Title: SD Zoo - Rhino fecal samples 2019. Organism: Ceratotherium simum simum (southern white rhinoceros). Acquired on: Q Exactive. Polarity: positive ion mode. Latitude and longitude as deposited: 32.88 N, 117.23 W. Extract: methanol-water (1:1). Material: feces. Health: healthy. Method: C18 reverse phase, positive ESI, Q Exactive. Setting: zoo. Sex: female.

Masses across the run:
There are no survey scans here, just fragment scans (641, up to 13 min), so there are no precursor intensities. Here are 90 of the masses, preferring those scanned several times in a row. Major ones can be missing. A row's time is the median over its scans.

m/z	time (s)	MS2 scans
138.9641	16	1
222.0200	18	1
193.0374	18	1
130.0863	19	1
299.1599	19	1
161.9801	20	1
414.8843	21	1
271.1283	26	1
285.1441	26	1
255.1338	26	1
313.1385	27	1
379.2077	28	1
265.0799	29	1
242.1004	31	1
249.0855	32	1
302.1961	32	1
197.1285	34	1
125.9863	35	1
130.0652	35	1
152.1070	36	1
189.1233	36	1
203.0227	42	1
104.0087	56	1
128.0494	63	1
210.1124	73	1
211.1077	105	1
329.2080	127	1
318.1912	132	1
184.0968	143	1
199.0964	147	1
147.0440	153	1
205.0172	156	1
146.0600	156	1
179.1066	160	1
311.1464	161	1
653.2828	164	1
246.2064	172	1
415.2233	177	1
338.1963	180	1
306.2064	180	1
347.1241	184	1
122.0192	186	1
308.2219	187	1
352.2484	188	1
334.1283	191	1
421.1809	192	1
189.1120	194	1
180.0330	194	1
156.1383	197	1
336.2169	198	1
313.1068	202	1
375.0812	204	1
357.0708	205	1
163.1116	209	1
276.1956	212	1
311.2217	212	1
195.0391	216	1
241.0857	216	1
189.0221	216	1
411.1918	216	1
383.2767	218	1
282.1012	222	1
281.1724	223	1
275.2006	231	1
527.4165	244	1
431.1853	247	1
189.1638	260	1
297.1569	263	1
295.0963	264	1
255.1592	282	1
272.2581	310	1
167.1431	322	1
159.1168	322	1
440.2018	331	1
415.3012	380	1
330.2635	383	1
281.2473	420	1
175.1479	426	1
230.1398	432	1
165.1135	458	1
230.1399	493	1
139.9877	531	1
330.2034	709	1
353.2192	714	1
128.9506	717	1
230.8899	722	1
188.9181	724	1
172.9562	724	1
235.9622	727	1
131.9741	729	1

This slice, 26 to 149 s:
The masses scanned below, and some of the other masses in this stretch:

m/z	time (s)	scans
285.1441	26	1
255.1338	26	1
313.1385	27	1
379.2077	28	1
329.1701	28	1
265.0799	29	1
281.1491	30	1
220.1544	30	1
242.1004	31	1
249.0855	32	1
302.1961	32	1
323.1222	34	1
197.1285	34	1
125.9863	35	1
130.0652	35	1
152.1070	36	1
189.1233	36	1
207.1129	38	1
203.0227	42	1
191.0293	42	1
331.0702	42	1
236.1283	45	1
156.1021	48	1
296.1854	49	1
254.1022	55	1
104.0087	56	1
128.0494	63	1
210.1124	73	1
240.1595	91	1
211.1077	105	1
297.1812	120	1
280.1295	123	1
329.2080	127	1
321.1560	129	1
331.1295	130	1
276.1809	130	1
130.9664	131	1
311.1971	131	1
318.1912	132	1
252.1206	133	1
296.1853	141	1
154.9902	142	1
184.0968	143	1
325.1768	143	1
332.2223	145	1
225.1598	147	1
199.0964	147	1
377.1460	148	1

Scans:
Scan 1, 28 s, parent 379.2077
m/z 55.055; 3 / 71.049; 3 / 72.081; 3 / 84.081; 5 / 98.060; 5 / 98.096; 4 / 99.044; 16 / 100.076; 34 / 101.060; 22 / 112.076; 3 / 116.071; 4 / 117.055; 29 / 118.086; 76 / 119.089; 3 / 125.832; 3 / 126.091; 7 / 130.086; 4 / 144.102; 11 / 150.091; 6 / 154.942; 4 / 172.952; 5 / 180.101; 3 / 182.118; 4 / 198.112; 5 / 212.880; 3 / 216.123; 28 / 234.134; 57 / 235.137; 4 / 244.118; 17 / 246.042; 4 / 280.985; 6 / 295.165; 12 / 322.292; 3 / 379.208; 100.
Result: Ion C16H31N2O8+, likely [M+H]+ of C16H30N2O8; structure open.
Structure candidates for C16H30N2O8 [M+H]+, most likely first:
CC(C)C(NC(=O)C(NCC(=O)C(O)C(O)C(O)CO)C(C)C)C(=O)O (in silico) (14%)
something else (86%)
Assigned peaks:
55.055 = C4H7+
71.049 = C4H7O+
72.081 = C4H10N+
84.081 = C5H10N+
98.060 = C5H8NO+
98.096 = C6H12N+
99.044 = C5H7O2+
100.076 = C5H10NO+
101.060 = C5H9O2+
112.076 = C6H10NO+
116.071 = C5H10NO2+
117.055 = C5H9O3+
118.086 = C5H12NO2+
126.091 = C7H12NO+
130.086 = C6H12NO2+
144.102 = C7H14NO2+
150.091 = C9H12NO+
180.101 = C10H14NO2+
182.118 = C10H16NO2+
198.112 = C10H16NO3+
216.123 = C10H18NO4+
234.134 = C10H20NO5+
244.118 = C11H18NO5+
295.165 = C15H23N2O4+
379.208 = C16H31N2O8+ precursor

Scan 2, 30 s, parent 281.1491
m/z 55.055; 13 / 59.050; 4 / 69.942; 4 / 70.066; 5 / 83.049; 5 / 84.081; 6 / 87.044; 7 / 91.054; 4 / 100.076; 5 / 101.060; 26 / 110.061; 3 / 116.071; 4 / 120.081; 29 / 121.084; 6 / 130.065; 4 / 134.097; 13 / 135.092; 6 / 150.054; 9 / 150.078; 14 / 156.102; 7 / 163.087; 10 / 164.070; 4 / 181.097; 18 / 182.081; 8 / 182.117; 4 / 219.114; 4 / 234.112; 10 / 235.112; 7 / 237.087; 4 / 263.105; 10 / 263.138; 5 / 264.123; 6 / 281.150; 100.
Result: Ion formula probably C14H21N2O4+. This ion alone may not settle the call.
Assigned peaks:
55.055 = C4H7+
59.050 = C3H7O+
70.066 = C4H8N+
83.049 = C5H7O+
84.081 = C5H10N+
87.044 = C4H7O2+
91.054 = C7H7+
100.076 = C5H10NO+
101.060 = C5H9O2+
110.061 = C6H8NO+
116.071 = C5H10NO2+
120.081 = C8H10N+
130.065 = C9H8N+
134.097 = C9H12N+
135.092 = C8H11N2+
150.054 = C8H8NO2+
156.102 = C8H14NO2+
163.087 = C9H11N2O+
164.070 = C9H10NO2+
181.097 = C9H13N2O2+
182.081 = C9H12NO3+ (C5H9NO lost)
182.117 = C10H16NO2+ (C4H5NO2 lost)
234.112 = C13H16NO3+ (CH5NO lost)
237.087 = C11H13N2O4+ (C3H8 lost)
263.138 = C14H19N2O3+ (H2O lost)
264.123 = C14H18NO4+ (NH3 lost)
281.150 = C14H21N2O4+ precursor

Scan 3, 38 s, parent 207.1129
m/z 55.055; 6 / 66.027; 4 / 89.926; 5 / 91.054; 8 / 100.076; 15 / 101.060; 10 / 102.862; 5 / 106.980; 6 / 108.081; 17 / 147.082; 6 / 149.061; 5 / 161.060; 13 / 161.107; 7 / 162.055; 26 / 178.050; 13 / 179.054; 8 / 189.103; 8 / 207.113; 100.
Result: Composition C11H15N2O2+; not identified further.
Assigned peaks:
55.055 = C4H7+
91.054 = C7H7+
100.076 = C5H10NO+
101.060 = C5H9O2+
108.081 = C7H10N+ (C4H5NO2 lost)
149.061 = C9H9O2+ (C2H6N2 lost)
161.060 = C10H9O2+ (CH6N2 lost)
161.107 = C10H13N2+ (CH2O2 lost)
162.055 = C9H8NO2+ (C2H7N lost)
189.103 = C11H13N2O+ (H2O lost)
207.113 = C11H15N2O2+ precursor

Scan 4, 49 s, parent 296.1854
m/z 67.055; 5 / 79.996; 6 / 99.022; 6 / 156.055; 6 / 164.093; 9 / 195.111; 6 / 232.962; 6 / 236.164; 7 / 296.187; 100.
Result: Ion formula probably C16H26NO4+.

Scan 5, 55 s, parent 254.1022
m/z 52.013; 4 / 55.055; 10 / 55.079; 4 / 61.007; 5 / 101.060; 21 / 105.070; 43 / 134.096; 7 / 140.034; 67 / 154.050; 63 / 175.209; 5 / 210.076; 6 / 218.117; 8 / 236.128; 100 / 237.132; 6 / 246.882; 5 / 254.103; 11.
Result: Ion C12H16NO5+, likely [M+H]+ of C12H15NO5; structure open.
Assigned peaks:
55.055 = C4H7+
101.060 = C5H9O2+
105.070 = C8H9+
134.096 = C9H12N+
140.034 = C6H6NO3+
154.050 = C7H8NO3+
210.076 = C10H12NO4+ (C2H4O lost)
254.103 = C12H16NO5+ precursor

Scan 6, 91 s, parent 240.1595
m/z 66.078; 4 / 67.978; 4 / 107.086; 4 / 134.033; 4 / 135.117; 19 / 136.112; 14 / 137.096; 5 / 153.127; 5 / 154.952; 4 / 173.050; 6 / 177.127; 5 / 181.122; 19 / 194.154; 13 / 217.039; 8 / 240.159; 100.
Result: Composition C13H22NO3+; not identified further.
Assigned peaks:
107.086 = C8H11+
135.117 = C10H15+
136.112 = C9H14N+
137.096 = C9H13O+
153.127 = C10H17O+ (C3H5NO2 lost)
177.127 = C12H17O+ (CH5NO2 lost)
181.122 = C11H17O2+ (C2H5NO lost)
194.154 = C12H20NO+ (CH2O2 lost)
240.159 = C13H22NO3+ precursor

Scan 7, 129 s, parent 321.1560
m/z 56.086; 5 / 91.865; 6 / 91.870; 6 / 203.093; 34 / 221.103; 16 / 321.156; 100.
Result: Ion formula probably C15H21N4O4+. This scan alone may not settle the call.
Assigned peaks:
203.093 = C10H11N4O+
221.103 = C10H13N4O2+
321.156 = C15H21N4O4+ precursor

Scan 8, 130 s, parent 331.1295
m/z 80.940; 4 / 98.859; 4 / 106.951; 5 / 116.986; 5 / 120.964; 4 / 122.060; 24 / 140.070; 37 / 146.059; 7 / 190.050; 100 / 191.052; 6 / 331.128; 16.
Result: Fragments with one fitting formula: 122.060 C7H8NO+. Ranked ion formulas (unconfirmed): C17H19N2O5+ 0.10. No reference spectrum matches.

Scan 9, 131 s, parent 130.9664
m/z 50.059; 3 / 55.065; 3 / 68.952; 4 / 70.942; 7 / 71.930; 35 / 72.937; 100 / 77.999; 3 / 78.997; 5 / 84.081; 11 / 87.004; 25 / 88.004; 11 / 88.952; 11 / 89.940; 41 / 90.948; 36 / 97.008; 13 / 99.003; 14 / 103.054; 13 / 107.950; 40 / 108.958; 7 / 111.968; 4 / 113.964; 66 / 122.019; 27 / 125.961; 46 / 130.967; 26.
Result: Reads as iron adduct ion (FeC2H5NO2+).

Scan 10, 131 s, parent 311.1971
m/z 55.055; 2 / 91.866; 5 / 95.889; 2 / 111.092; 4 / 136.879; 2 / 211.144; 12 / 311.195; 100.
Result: Fragments with one fitting formula: 111.092 C6H11N2+, 55.055 C4H7+. No formula scored well. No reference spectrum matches.

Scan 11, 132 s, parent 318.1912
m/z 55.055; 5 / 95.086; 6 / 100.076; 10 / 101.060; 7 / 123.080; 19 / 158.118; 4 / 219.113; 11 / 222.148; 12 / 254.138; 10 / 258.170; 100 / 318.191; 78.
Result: Ion formula probably C15H28NO6+.
Assigned peaks:
55.055 = C4H7+
95.086 = C7H11+
100.076 = C5H10NO+
101.060 = C5H9O2+
123.080 = C8H11O+
158.118 = C8H16NO2+
222.148 = C13H20NO2+
254.138 = C13H20NO4+
258.170 = C13H24NO4+ (C2H4O2 lost)
318.191 = C15H28NO6+ precursor

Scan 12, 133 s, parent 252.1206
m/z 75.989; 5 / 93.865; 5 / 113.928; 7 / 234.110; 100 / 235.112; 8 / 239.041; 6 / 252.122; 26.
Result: Ion formula probably C11H19NNaO4+.
Assigned peaks:
234.110 = C11H17NNaO3+ (H2O lost)
252.122 = C11H19NNaO4+ precursor

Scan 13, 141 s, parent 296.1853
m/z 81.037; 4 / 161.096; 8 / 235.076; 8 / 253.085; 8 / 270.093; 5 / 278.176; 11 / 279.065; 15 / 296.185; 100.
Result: Ion formula probably C16H26NO4+. This scan alone may not settle the call.

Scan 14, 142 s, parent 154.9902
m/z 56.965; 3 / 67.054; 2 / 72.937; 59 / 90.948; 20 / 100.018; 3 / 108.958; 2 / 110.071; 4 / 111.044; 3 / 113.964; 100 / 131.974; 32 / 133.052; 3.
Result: Likely inorganic or metal-containing ion.

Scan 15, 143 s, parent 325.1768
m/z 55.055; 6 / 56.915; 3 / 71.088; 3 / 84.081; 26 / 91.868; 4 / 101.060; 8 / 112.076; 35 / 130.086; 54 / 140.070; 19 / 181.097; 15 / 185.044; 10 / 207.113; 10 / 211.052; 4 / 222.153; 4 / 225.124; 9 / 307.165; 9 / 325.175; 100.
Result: Ion formula probably C16H25N2O5+.
Assigned peaks:
55.055 = C4H7+
84.081 = C5H10N+
101.060 = C5H9O2+
112.076 = C6H10NO+
130.086 = C6H12NO2+
140.070 = C7H10NO2+
181.097 = C9H13N2O2+
185.044 = C8H9O5+
207.113 = C11H15N2O2+
225.124 = C11H17N2O3+
307.165 = C16H23N2O4+ (H2O lost)
325.175 = C16H25N2O5+ precursor

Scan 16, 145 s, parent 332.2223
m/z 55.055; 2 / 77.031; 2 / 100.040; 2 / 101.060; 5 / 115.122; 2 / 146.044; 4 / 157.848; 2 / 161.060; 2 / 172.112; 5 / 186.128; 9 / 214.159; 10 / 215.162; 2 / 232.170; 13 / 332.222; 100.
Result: Ion formula probably C20H30NO3+. This scan alone may not settle the call.
Assigned peaks:
55.055 = C4H7+
100.040 = C4H6NO2+
101.060 = C5H9O2+
161.060 = C10H9O2+
172.112 = C12H14N+
186.128 = C13H16N+
214.159 = C15H20N+
232.170 = C15H22NO+
332.222 = C20H30NO3+ precursor

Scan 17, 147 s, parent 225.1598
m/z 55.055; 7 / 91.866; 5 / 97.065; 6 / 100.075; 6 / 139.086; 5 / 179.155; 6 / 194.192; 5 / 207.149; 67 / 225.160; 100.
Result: Composition C12H21N2O2+; not identified further.
Structure candidates for C12H20N2O2 [M+H]+, most likely first:
N-(2-oxoazepan-3-yl)cyclopentanecarboxamide, O=C(NC1CCCCNC1=O)C1CCCC1 (7%)
N-(2-oxopiperidin-3-yl)cyclohexanecarboxamide, O=C(NC1CCCNC1=O)C1CCCCC1 (4%)
CCCC=CC(=O)NC1CCCCNC1=O (in silico) (4%)
something else (85%)
Assigned peaks:
55.055 = C4H7+
97.065 = C6H9O+
100.075 = C5H10NO+
139.086 = C7H11N2O+ (C5H10O lost)
179.155 = C11H19N2+ (CH2O2 lost)
207.149 = C12H19N2O+ (H2O lost)
225.160 = C12H21N2O2+ precursor

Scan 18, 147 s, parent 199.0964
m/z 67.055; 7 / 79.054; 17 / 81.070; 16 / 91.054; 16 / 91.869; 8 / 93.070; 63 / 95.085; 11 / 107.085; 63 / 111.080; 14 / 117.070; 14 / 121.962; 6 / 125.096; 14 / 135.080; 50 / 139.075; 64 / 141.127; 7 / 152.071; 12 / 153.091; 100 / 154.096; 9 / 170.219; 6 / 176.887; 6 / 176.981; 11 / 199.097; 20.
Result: Ion C10H15O4+, likely [M+H]+ of C10H14O4; structure open.
Assigned peaks:
67.055 = C5H7+
79.054 = C6H7+
81.070 = C6H9+
91.054 = C7H7+
93.070 = C7H9+
95.085 = C7H11+
107.085 = C8H11+ (C2H4O4 lost)
111.080 = C7H11O+ (C3H4O3 lost)
117.070 = C9H9+
125.096 = C8H13O+ (C2H2O3 lost)
135.080 = C9H11O+ (CH2O2 + H2O lost)
139.075 = C8H11O2+ (C2H4O2 lost)
153.091 = C9H13O2+ (CH2O2 lost)
199.097 = C10H15O4+ precursor

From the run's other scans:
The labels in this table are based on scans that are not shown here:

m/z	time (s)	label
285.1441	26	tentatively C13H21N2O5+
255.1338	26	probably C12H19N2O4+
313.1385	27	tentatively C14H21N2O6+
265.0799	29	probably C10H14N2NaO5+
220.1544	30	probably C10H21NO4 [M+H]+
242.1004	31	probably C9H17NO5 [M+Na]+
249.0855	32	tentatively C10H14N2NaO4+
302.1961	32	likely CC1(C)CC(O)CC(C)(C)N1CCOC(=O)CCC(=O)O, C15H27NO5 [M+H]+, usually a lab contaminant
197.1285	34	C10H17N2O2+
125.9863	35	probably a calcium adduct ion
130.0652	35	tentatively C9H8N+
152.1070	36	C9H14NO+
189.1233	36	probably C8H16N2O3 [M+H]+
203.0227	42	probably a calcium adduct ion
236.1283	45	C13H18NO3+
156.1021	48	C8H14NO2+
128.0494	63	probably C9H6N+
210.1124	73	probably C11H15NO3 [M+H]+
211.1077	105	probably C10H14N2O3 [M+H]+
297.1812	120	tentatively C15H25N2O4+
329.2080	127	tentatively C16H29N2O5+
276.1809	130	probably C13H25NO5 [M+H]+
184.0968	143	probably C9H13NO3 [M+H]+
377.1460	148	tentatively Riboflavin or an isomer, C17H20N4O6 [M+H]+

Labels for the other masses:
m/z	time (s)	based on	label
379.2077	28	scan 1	probably C16H30N2O8 [M+H]+
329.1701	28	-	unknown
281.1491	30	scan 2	tentatively C14H21N2O4+
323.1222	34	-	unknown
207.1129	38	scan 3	C11H15N2O2+
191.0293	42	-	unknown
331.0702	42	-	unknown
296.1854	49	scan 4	tentatively C16H26NO4+
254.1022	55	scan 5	probably C12H15NO5 [M+H]+
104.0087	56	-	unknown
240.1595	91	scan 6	C13H22NO3+
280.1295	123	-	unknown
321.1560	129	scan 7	tentatively C15H21N4O4+
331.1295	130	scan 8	unknown
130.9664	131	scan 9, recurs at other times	probably an iron adduct ion (perhaps background, or a peak's tail)
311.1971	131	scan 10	unknown
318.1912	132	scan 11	tentatively C15H28NO6+
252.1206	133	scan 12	tentatively C11H19NNaO4+
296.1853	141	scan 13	tentatively C16H26NO4+
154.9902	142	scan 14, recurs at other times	probably an inorganic or metal-containing ion (perhaps background, or a peak's tail)
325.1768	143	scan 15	tentatively C16H25N2O5+
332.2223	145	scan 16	tentatively C20H30NO3+
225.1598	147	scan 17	C12H21N2O2+
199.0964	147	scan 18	probably C10H14O4 [M+H]+